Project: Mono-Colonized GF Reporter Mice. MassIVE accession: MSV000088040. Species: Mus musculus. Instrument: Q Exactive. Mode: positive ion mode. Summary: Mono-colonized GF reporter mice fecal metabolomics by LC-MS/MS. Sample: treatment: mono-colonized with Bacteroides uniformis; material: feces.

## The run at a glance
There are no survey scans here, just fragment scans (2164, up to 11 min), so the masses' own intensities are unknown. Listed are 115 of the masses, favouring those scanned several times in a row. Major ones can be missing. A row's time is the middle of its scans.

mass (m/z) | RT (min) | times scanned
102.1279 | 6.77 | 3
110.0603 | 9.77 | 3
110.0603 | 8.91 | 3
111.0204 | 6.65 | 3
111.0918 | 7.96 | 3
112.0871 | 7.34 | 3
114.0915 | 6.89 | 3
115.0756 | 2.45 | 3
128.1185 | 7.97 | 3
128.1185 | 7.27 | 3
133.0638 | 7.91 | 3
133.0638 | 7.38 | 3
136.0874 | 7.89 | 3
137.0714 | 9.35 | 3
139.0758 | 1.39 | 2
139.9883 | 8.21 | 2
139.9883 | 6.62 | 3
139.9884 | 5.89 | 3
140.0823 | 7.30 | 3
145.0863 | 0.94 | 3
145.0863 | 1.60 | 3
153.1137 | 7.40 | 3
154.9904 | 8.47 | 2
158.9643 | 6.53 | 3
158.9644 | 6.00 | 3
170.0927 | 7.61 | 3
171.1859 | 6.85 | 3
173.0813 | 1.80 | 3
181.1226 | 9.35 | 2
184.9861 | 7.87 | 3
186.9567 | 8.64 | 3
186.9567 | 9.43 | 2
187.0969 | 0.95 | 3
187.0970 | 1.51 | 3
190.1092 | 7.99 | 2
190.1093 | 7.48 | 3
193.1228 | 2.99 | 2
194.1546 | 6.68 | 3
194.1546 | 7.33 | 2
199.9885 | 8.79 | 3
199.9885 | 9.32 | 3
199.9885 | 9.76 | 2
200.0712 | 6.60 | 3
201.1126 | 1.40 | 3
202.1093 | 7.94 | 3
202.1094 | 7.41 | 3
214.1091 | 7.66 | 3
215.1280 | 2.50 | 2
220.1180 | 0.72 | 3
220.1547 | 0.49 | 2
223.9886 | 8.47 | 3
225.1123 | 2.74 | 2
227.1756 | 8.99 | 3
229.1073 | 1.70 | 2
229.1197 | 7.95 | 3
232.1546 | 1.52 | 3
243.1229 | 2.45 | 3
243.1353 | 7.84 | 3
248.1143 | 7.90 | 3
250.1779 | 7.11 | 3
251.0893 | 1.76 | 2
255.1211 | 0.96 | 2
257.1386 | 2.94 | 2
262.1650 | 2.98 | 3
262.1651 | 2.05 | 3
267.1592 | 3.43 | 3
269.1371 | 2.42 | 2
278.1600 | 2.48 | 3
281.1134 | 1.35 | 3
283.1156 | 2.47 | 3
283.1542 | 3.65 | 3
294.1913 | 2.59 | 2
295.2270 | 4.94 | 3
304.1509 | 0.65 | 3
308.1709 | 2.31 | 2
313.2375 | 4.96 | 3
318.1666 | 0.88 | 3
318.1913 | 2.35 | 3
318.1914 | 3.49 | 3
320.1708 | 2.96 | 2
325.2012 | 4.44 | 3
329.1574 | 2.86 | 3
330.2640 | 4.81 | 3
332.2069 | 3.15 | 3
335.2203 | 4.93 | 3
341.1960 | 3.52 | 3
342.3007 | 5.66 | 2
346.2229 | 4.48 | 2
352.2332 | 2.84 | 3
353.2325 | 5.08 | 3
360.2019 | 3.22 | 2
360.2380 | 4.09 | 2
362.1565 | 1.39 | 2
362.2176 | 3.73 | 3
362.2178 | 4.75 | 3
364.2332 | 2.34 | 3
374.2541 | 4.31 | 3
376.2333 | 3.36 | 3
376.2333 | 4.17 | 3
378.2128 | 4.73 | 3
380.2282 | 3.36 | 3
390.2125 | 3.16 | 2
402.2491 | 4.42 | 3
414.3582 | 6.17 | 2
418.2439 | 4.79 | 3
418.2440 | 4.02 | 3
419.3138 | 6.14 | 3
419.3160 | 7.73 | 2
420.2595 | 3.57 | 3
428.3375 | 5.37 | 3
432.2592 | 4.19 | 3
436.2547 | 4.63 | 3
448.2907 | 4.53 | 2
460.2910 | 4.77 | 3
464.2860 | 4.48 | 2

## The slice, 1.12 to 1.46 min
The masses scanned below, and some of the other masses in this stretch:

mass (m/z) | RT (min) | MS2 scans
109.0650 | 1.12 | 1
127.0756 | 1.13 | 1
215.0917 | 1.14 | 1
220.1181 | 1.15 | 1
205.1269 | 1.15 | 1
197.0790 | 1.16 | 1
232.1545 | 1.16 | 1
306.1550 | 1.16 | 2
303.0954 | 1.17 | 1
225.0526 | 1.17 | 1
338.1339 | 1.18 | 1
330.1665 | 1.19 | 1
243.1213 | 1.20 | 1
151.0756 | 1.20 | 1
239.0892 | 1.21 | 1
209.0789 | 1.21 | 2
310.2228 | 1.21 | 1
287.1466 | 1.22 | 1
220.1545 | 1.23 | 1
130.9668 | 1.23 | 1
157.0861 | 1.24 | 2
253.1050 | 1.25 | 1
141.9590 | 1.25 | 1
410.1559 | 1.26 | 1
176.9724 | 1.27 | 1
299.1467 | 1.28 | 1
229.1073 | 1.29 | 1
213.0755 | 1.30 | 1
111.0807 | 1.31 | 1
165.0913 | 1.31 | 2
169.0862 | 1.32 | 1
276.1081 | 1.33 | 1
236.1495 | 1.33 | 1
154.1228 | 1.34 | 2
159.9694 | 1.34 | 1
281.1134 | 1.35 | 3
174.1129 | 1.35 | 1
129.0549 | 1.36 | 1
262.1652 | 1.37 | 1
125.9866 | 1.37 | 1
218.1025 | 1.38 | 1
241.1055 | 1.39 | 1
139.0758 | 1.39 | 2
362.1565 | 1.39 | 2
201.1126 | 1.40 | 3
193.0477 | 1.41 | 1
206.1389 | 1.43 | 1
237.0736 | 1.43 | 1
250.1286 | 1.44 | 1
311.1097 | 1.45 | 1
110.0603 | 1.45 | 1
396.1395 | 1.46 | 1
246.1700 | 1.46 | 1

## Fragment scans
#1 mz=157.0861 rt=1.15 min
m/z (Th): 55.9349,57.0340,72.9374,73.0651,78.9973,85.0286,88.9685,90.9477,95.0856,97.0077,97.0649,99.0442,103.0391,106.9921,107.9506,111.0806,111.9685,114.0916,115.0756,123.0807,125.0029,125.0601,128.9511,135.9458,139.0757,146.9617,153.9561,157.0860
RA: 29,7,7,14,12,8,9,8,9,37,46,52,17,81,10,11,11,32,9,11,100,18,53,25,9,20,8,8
Best ion formula, uncertain: C8H13O3+. Much of the strong signal is not assigned to this ion.

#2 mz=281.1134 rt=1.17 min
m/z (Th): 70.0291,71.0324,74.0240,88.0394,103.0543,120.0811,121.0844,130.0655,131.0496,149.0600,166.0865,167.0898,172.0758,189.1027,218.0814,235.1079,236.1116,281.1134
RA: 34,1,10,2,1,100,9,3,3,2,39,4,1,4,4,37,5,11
Tentatively beta-aspartyl-phenylalanine, NC(CC(=O)NC(Cc1ccccc1)C(=O)O)C(=O)O (C13H16N2O5, [M+H]+). (p = 0.62).
Candidates for C13H16N2O5 [M+H]+, with the chance of each:
- beta-aspartyl-phenylalanine, NC(CC(=O)NC(Cc1ccccc1)C(=O)O)C(=O)O (62%)
- Asp-Phe, NC(CC(=O)O)C(=O)NC(Cc1ccccc1)C(=O)O (5%)
- none of these (33%)
Fragment ions:
- 281.1134 C13H17N2O5+ precursor
- 235.1079 C12H15N2O3+ (CH2O2 lost)
- 189.1027 C11H13N2O+ (C2H4O4 lost)
- 166.0865 C9H12NO2+
- 120.0811 C8H10N+
- 74.0240 C2H4NO2+
- 70.0291 C3H4NO+

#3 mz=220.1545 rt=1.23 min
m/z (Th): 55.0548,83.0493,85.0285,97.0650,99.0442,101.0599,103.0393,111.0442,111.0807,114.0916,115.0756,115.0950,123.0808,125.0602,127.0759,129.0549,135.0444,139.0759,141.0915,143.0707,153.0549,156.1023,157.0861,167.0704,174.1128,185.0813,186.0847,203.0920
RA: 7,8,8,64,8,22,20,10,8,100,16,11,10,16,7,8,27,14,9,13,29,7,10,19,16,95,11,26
Best ion formula, uncertain: C10H22NO4+. (p = 0.87).
Fragment ions:
- 174.1128 C8H16NO3+ (C2H6O lost)
- 157.0861 C8H13O3+
- 156.1023 C8H14NO2+
- 143.0707 C7H11O3+
- 141.0915 C8H13O2+
- 139.0759 C8H11O2+
- 127.0759 C7H11O2+
- 125.0602 C7H9O2+
- 115.0756 C6H11O2+
- 114.0916 C6H12NO+
- 111.0807 C7H11O+
- 111.0442 C6H7O2+
- 103.0393 C4H7O3+
- 101.0599 C5H9O2+
- 99.0442 C5H7O2+
- 97.0650 C6H9O+
- 85.0285 C4H5O2+
- 83.0493 C5H7O+
- 55.0548 C4H7+

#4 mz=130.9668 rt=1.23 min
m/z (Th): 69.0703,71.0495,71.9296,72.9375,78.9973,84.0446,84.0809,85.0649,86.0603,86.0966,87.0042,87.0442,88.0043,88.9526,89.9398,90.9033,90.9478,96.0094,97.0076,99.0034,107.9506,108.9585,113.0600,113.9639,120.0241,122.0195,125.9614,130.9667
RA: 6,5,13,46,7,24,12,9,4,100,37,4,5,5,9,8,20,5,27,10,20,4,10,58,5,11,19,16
Probably not a sample metabolite as such: iron adduct ion, FeC2H5NO2+. (p = 0.97)

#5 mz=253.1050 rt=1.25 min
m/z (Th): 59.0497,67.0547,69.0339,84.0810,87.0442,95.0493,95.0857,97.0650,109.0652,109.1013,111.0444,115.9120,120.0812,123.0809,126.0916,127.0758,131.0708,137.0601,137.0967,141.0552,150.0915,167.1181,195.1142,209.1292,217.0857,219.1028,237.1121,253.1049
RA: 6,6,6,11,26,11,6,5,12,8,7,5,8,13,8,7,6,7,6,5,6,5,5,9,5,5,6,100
Low-mass fragments fit 150.0915 C9H12NO+, 141.0552 C7H9O3+, 131.0708 C6H11O3+, 127.0758 C7H11O2+, 120.0812 C8H10N+, 111.0444 C6H7O2+, 109.1013 C8H13+, 109.0652 C7H9O+, 97.0650 C6H9O+, 95.0857 C7H11+, 95.0493 C6H7O+, 87.0442 C4H7O2+, 84.0810 C5H10N+, 69.0339 C4H5O+, 67.0547 C5H7+, 59.0497 C3H7O+. Often a marker: 120.0812 (phenylalanine immonium), 84.0810 (lysine or pipecolate immonium); isomers are possible. No formula scored well. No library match.

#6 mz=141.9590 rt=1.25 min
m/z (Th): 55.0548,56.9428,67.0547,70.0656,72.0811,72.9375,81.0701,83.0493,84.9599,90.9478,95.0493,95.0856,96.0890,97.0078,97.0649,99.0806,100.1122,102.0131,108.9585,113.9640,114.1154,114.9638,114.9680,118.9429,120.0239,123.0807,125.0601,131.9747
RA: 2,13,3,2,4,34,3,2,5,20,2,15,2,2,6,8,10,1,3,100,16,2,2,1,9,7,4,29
Likely inorganic or metal-containing ion. (p = 0.80)

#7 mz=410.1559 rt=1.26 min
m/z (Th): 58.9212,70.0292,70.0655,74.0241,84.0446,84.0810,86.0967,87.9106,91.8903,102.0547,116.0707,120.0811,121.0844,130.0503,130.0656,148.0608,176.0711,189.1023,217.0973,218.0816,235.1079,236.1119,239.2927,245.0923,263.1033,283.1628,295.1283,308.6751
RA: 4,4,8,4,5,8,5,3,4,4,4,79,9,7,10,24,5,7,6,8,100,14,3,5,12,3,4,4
Tentatively Asp-Phe-Glu, NC(CC(=O)O)C(=O)NC(Cc1ccccc1)C(=O)NC(CCC(=O)O)C(=O)O or a related isomer (C18H23N3O8, [M+H]+). (p = 0.61).
Fragment ions:
- 263.1033 C13H15N2O4+
- 245.0923 C13H13N2O3+
- 235.1079 C12H15N2O3+
- 218.0816 C12H12NO3+
- 217.0973 C12H13N2O2+
- 189.1023 C11H13N2O+
- 176.0711 C10H10NO2+
- 148.0608 C5H10NO4+
- 130.0656 C9H8N+
- 130.0503 C5H8NO3+
- 120.0811 C8H10N+
- 102.0547 C4H8NO2+
- 86.0967 C5H12N+
- 84.0810 C5H10N+
- 84.0446 C4H6NO+
- 74.0241 C2H4NO2+
- 70.0655 C4H8N+

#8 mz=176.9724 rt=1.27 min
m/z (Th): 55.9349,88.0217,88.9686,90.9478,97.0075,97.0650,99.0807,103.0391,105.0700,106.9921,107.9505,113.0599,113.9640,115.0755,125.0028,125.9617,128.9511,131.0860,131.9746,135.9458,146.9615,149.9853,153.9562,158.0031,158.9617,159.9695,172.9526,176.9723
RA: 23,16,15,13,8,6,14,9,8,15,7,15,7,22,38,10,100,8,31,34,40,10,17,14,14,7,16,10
Likely inorganic or metal-containing ion. (p = 0.80)

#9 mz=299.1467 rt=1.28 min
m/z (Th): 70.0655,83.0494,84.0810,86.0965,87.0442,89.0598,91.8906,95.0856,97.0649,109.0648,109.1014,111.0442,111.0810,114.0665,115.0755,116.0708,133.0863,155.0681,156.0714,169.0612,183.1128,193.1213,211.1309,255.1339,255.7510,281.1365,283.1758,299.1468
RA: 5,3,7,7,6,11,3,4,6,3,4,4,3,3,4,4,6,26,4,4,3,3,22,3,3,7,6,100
Losses from the precursor: H2O to 281.1365. Candidate ion formulas, none certain: C11H19N6O4+ 0.82. If right, neutral C11H18N6O4, [M+H]+. Under C11H19N6O4+: fragment formulas: 281.1365 C11H17N6O3+, 211.1309 C8H15N6O+, 183.1128 C9H15N2O2+, 169.0612 C7H9N2O3+, 133.0863 C6H13O3+, 116.0708 C5H10NO2+, 115.0755 C6H11O2+, 114.0665 C4H8N3O+, 111.0810 C7H11O+, 111.0442 C6H7O2+, 109.0648 C7H9O+, 97.0649 C6H9O+, 95.0856 C7H11+, 89.0598 C4H9O2+, 87.0442 C4H7O2+, 86.0965 C5H12N+, 84.0810 C5H10N+, 83.0494 C5H7O+, 70.0655 C4H8N+. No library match.

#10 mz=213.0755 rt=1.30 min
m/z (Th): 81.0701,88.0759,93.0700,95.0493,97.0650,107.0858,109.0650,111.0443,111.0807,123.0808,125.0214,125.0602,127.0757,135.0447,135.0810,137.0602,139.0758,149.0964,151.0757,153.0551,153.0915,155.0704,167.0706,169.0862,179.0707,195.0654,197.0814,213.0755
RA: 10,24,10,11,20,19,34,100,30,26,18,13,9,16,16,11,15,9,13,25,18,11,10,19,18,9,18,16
Formula only (level 4): ion C10H13O5+; adduct uncertain.
Fragment ions:
- 213.0755 C10H13O5+ precursor
- 195.0654 C10H11O4+ (H2O lost)
- 169.0862 C9H13O3+ (CO2 lost)
- 167.0706 C9H11O3+ (CH2O2 lost)
- 155.0704 C8H11O3+ (C2H2O2 lost)
- 153.0551 C8H9O3+ (C2H4O2 lost)
- 151.0757 C9H11O2+ (CH2O3 lost)
- 139.0758 C8H11O2+ (C2H2O3 lost)
- 137.0602 C8H9O2+ (C2H4O3 lost)
- 135.0810 C9H11O+ (CH2O4 lost)
- 135.0447 C8H7O2+ (C2H6O3 lost)
- 127.0757 C7H11O2+ (C3H2O3 lost)
- 125.0602 C7H9O2+ (C3H4O3 lost)
- 111.0807 C7H11O+
- 111.0443 C6H7O2+
- 109.0650 C7H9O+
- 107.0858 C8H11+
- 97.0650 C6H9O+
- 95.0493 C6H7O+
- 93.0700 C7H9+
- 81.0701 C6H9+

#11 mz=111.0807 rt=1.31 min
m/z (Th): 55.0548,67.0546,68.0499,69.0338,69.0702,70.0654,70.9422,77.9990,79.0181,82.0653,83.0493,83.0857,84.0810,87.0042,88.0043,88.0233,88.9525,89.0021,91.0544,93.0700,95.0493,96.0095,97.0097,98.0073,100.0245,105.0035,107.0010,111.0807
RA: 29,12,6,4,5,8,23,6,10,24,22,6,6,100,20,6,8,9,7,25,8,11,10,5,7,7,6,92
Best ion formula, uncertain: C7H11O+.

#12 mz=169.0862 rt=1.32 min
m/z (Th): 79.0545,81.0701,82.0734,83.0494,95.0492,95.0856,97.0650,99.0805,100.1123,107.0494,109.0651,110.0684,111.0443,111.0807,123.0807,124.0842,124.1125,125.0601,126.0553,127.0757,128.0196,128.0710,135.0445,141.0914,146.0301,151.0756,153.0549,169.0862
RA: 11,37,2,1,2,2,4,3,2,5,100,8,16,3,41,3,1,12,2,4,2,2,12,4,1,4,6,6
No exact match. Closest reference: Vanylglycol, COc1cc(C(O)CO)ccc1O ([M+H-H2O]+ 167.0703), shifted by +2.0157 (+H2). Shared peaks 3, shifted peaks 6. That gives C9H13O3+. Treat the relationship as a lead only.
Fragment ions:
- 169.0862 C9H13O3+ precursor
- 153.0549 C8H9O3+ (CH4 lost)
- 151.0756 C9H11O2+ (H2O lost)
- 135.0445 C8H7O2+
- 127.0757 C7H11O2+ (C2H2O lost)
- 125.0601 C7H9O2+ (C2H4O lost)
- 111.0443 C6H7O2+ (C3H6O lost)
- 109.0651 C7H9O+ (C2H4O2 lost)
- 107.0494 C7H7O+ (C2H6O2 lost)
- 97.0650 C6H9O+ (C3H4O2 lost)
- 95.0492 C6H7O+ (C3H6O2 lost)
- 81.0701 C6H9+ (C3H4O3 lost)
- 79.0545 C6H7+ (C3H6O3 lost)

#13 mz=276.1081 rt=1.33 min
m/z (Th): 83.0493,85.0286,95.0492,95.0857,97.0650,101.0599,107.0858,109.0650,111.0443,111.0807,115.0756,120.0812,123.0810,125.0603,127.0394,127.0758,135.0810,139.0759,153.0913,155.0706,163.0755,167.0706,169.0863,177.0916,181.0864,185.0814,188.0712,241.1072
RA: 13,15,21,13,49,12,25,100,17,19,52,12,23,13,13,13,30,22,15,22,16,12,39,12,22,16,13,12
Composition C11H18NO7+; not identified further. (p = 0.99).
Fragment ions:
- 185.0814 C9H13O4+ (C2H5NO3 lost)
- 181.0864 C10H13O3+ (CH5NO4 lost)
- 169.0863 C9H13O3+
- 167.0706 C9H11O3+
- 163.0755 C10H11O2+
- 155.0706 C8H11O3+
- 153.0913 C9H13O2+
- 139.0759 C8H11O2+
- 135.0810 C9H11O+
- 127.0758 C7H11O2+
- 127.0394 C6H7O3+
- 125.0603 C7H9O2+
- 115.0756 C6H11O2+
- 111.0807 C7H11O+
- 111.0443 C6H7O2+
- 109.0650 C7H9O+
- 107.0858 C8H11+
- 101.0599 C5H9O2+
- 97.0650 C6H9O+
- 95.0857 C7H11+
- 95.0492 C6H7O+
- 85.0286 C4H5O2+
- 83.0493 C5H7O+

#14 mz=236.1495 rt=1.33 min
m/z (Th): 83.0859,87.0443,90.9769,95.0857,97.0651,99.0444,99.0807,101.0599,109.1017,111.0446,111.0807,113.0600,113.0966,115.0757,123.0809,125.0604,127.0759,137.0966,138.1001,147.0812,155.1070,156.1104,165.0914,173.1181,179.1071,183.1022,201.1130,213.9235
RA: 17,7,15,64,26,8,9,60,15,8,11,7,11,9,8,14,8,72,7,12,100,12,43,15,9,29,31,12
C10H22NO5+; most likely C10H18O5 as [M+NH4]+. No structure assigned. (p = 0.98).
Fragment ions:
- 201.1130 C10H17O4+ (H2O + NH3 lost)
- 183.1022 C10H15O3+ (2 H2O + NH3 lost)
- 173.1181 C9H17O3+ (CH5NO2 lost)
- 165.0914 C10H13O2+
- 155.1070 C9H15O2+
- 147.0812 C10H11O+
- 127.0759 C7H11O2+
- 125.0604 C7H9O2+
- 115.0757 C6H11O2+
- 113.0966 C7H13O+
- 113.0600 C6H9O2+
- 111.0807 C7H11O+
- 111.0446 C6H7O2+
- 109.1017 C8H13+
- 101.0599 C5H9O2+
- 99.0807 C6H11O+
- 99.0444 C5H7O2+
- 97.0651 C6H9O+
- 95.0857 C7H11+
- 87.0443 C4H7O2+
- 83.0859 C6H11+

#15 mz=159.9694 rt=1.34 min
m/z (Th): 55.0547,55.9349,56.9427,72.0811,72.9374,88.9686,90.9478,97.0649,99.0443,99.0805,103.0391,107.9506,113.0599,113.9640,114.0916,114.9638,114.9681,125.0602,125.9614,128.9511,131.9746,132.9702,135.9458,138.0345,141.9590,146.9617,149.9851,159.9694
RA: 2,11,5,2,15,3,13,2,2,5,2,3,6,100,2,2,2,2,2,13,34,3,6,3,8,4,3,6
Likely inorganic or metal-containing ion. (p = 0.80)

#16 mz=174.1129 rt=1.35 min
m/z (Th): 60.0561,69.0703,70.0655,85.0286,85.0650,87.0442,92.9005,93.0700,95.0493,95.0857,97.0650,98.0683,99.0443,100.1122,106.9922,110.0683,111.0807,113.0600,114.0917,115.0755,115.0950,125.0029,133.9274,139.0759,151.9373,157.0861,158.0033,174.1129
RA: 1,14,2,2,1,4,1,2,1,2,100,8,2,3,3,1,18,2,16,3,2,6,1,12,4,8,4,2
C8H16NO3+; most likely C8H12O3 as [M+NH4]+. No structure assigned. (p = 0.77).
Fragment ions:
- 174.1129 C8H16NO3+ precursor
- 157.0861 C8H13O3+ (NH3 lost)
- 139.0759 C8H11O2+ (H2O + NH3 lost)
- 111.0807 C7H11O+ (CH5NO2 lost)
- 97.0650 C6H9O+ (C2H7NO2 lost)
- 69.0703 C5H9+

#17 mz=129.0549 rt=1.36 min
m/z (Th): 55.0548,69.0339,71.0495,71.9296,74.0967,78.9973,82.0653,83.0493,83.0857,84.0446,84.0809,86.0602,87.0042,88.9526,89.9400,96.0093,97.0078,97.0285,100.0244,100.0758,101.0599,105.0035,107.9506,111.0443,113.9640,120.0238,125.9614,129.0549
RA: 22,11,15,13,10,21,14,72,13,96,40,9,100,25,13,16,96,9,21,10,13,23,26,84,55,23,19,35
Losses from the precursor: H2O to 111.0443, CO to 101.0599, CH2O2 to 83.0493, C2H2O3 to 55.0548. Low-mass fragments fit 111.0443 C6H7O2+, 101.0599 C5H9O2+, 97.0285 C5H5O2+, 84.0446 C4H6NO+, 83.0493 C5H7O+, 71.0495 C4H7O+, 69.0339 C4H5O+, 55.0548 C4H7+. Often a marker: 84.0446 (glutamate or glutamine fragment); isomers are possible. No formula scored well. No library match.

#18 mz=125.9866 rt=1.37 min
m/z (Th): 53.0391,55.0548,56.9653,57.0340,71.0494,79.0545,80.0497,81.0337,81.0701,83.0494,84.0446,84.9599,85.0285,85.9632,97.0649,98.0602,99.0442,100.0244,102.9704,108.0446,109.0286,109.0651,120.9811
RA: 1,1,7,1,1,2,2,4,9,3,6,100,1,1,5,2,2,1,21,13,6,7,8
Probably not a sample metabolite as such: calcium adduct ion, CaC3H4NO2+. (p = 0.65)

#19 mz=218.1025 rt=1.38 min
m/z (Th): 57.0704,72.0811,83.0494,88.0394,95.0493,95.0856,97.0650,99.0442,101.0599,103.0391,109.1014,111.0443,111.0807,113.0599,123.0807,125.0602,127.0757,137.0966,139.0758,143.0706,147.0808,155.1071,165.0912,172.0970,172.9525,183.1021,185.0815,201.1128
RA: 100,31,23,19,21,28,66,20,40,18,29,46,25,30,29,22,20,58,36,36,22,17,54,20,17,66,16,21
C9H16NO5+; most likely C9H15NO5 as [M+H]+. No structure assigned. (p = 0.98).
Fragment ions:
- 172.0970 C8H14NO3+ (CH2O2 lost)
- 143.0706 C7H11O3+ (C2H5NO2 lost)
- 139.0758 C8H11O2+ (CH5NO3 lost)
- 127.0757 C7H11O2+ (C2H5NO3 lost)
- 125.0602 C7H9O2+ (C2H7NO3 lost)
- 113.0599 C6H9O2+
- 111.0807 C7H11O+
- 111.0443 C6H7O2+
- 109.1014 C8H13+
- 103.0391 C4H7O3+
- 101.0599 C5H9O2+
- 99.0442 C5H7O2+
- 97.0650 C6H9O+
- 95.0856 C7H11+
- 95.0493 C6H7O+
- 88.0394 C3H6NO2+
- 83.0494 C5H7O+
- 72.0811 C4H10N+
- 57.0704 C4H9+

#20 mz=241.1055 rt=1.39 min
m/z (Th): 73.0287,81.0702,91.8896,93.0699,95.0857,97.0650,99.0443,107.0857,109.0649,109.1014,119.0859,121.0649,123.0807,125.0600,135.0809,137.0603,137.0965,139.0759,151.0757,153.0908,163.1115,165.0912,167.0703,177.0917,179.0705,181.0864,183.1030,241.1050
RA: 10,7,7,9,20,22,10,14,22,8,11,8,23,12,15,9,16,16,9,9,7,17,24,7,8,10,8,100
Comes out with scan 14, and together they fit one molecule, C10H18O5, as [M+NH4]+ there and [M+Na]+ here. From this scan alone: Low-mass fragments fit 135.0809 C9H11O+, 125.0600 C7H9O2+, 121.0649 C8H9O+, 119.0859 C9H11+, 109.1014 C8H13+, 109.0649 C7H9O+, 107.0857 C8H11+, 99.0443 C5H7O2+, 97.0650 C6H9O+, 95.0857 C7H11+, 93.0699 C7H9+, 81.0702 C6H9+, 73.0287 C3H5O2+. No formula scored well. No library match.

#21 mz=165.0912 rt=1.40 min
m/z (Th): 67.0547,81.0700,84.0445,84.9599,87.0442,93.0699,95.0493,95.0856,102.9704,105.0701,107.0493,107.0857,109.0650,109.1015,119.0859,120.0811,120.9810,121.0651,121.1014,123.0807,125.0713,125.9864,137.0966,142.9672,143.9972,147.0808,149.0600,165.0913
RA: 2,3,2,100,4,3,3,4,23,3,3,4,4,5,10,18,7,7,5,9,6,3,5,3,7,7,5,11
Low-mass fragments fit 125.0713 C6H9N2O+, 121.0651 C8H9O+, 120.0811 C8H10N+, 119.0859 C9H11+, 109.1015 C8H13+. Often a marker: 120.0811 (phenylalanine immonium); isomers are possible. No formula scored well. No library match.

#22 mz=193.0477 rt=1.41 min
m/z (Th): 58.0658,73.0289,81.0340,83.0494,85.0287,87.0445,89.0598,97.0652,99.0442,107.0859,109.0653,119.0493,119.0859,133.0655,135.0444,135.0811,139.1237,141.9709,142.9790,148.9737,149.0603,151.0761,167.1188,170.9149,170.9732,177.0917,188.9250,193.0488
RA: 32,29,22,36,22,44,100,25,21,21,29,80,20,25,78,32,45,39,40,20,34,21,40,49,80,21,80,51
Composition C8H10NaO4+; not identified further. This ion alone may not settle the call.

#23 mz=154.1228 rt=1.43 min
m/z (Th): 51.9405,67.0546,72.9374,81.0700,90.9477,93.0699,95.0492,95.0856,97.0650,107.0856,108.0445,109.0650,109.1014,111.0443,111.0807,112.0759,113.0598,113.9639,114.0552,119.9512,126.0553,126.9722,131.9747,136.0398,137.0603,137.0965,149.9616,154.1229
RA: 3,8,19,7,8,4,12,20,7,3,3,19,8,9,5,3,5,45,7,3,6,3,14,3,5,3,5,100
Composition C9H16NO+; not identified further. This scan alone may not settle the call.

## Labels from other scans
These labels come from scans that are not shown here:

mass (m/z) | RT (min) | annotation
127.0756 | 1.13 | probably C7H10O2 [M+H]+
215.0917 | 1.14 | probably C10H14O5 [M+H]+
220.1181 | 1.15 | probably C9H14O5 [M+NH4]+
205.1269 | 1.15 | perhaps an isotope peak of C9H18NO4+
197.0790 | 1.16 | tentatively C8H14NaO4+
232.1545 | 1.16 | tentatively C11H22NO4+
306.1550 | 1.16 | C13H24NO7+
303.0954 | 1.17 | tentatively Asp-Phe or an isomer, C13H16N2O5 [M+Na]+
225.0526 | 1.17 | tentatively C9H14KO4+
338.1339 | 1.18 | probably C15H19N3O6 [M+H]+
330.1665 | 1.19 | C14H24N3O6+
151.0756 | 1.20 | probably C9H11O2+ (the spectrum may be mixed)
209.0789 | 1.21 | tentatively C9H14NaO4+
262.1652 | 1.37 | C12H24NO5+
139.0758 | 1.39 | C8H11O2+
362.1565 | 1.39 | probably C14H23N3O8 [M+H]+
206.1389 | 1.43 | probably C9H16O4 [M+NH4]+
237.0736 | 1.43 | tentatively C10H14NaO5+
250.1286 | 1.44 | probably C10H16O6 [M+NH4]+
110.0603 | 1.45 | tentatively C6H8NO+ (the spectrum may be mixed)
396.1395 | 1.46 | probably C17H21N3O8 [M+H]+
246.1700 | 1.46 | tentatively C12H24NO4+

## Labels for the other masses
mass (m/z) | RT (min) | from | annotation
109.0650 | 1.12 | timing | probably [M+H-H2O]+ of the molecule that gives 127.0756 (C7H10O2)
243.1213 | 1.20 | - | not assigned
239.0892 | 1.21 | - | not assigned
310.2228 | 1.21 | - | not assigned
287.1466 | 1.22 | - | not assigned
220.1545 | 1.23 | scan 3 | tentatively C10H22NO4+
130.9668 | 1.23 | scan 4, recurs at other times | probably an iron adduct ion (perhaps background, or a peak's tail)
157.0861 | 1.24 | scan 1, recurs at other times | tentatively C8H13O3+ (the spectrum may be mixed) (perhaps background, or a peak's tail)
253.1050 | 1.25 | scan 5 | not assigned
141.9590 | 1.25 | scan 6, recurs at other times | probably an inorganic or metal-containing ion (perhaps background, or a peak's tail)
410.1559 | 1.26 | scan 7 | tentatively Asp-Phe-Glu or an isomer, C18H23N3O8 [M+H]+
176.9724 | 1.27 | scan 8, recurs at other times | probably an inorganic or metal-containing ion (perhaps background, or a peak's tail)
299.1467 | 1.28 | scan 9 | not assigned
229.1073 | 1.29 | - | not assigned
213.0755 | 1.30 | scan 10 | C10H13O5+
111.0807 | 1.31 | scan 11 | tentatively C7H11O+
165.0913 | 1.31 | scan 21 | not assigned
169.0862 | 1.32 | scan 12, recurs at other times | C9H13O3+ (perhaps background, or a peak's tail)
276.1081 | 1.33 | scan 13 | C11H18NO7+
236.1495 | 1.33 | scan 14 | probably C10H18O5 [M+NH4]+
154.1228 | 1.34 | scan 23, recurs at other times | probably C9H16NO+ (perhaps background, or a peak's tail)
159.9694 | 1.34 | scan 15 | probably an inorganic or metal-containing ion
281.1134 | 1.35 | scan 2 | tentatively beta-aspartyl-phenylalanine, C13H16N2O5 [M+H]+
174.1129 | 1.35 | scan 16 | probably C8H12O3 [M+NH4]+
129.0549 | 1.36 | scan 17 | not assigned
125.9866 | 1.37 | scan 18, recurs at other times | probably a calcium adduct ion (perhaps background, or a peak's tail)
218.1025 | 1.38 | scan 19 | probably C9H15NO5 [M+H]+
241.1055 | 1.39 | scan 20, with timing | probably [M+Na]+ of the molecule that gives 236.1495 (C10H18O5)
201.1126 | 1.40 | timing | probably [M+H-H2O]+ of the molecule that gives 236.1495 (C10H18O5)
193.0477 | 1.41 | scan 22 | probably C8H10NaO4+
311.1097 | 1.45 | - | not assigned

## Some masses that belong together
- At 1.13 min, 2 masses probably come from one molecule, C7H10O2: 127.0756 [M+H]+ and 109.0650 [M+H-H2O]+.
- At 1.33 min, 3 masses probably come from one molecule, C10H18O5: 236.1495 [M+NH4]+, 241.1055 [M+Na]+ and 201.1126 [M+H-H2O]+.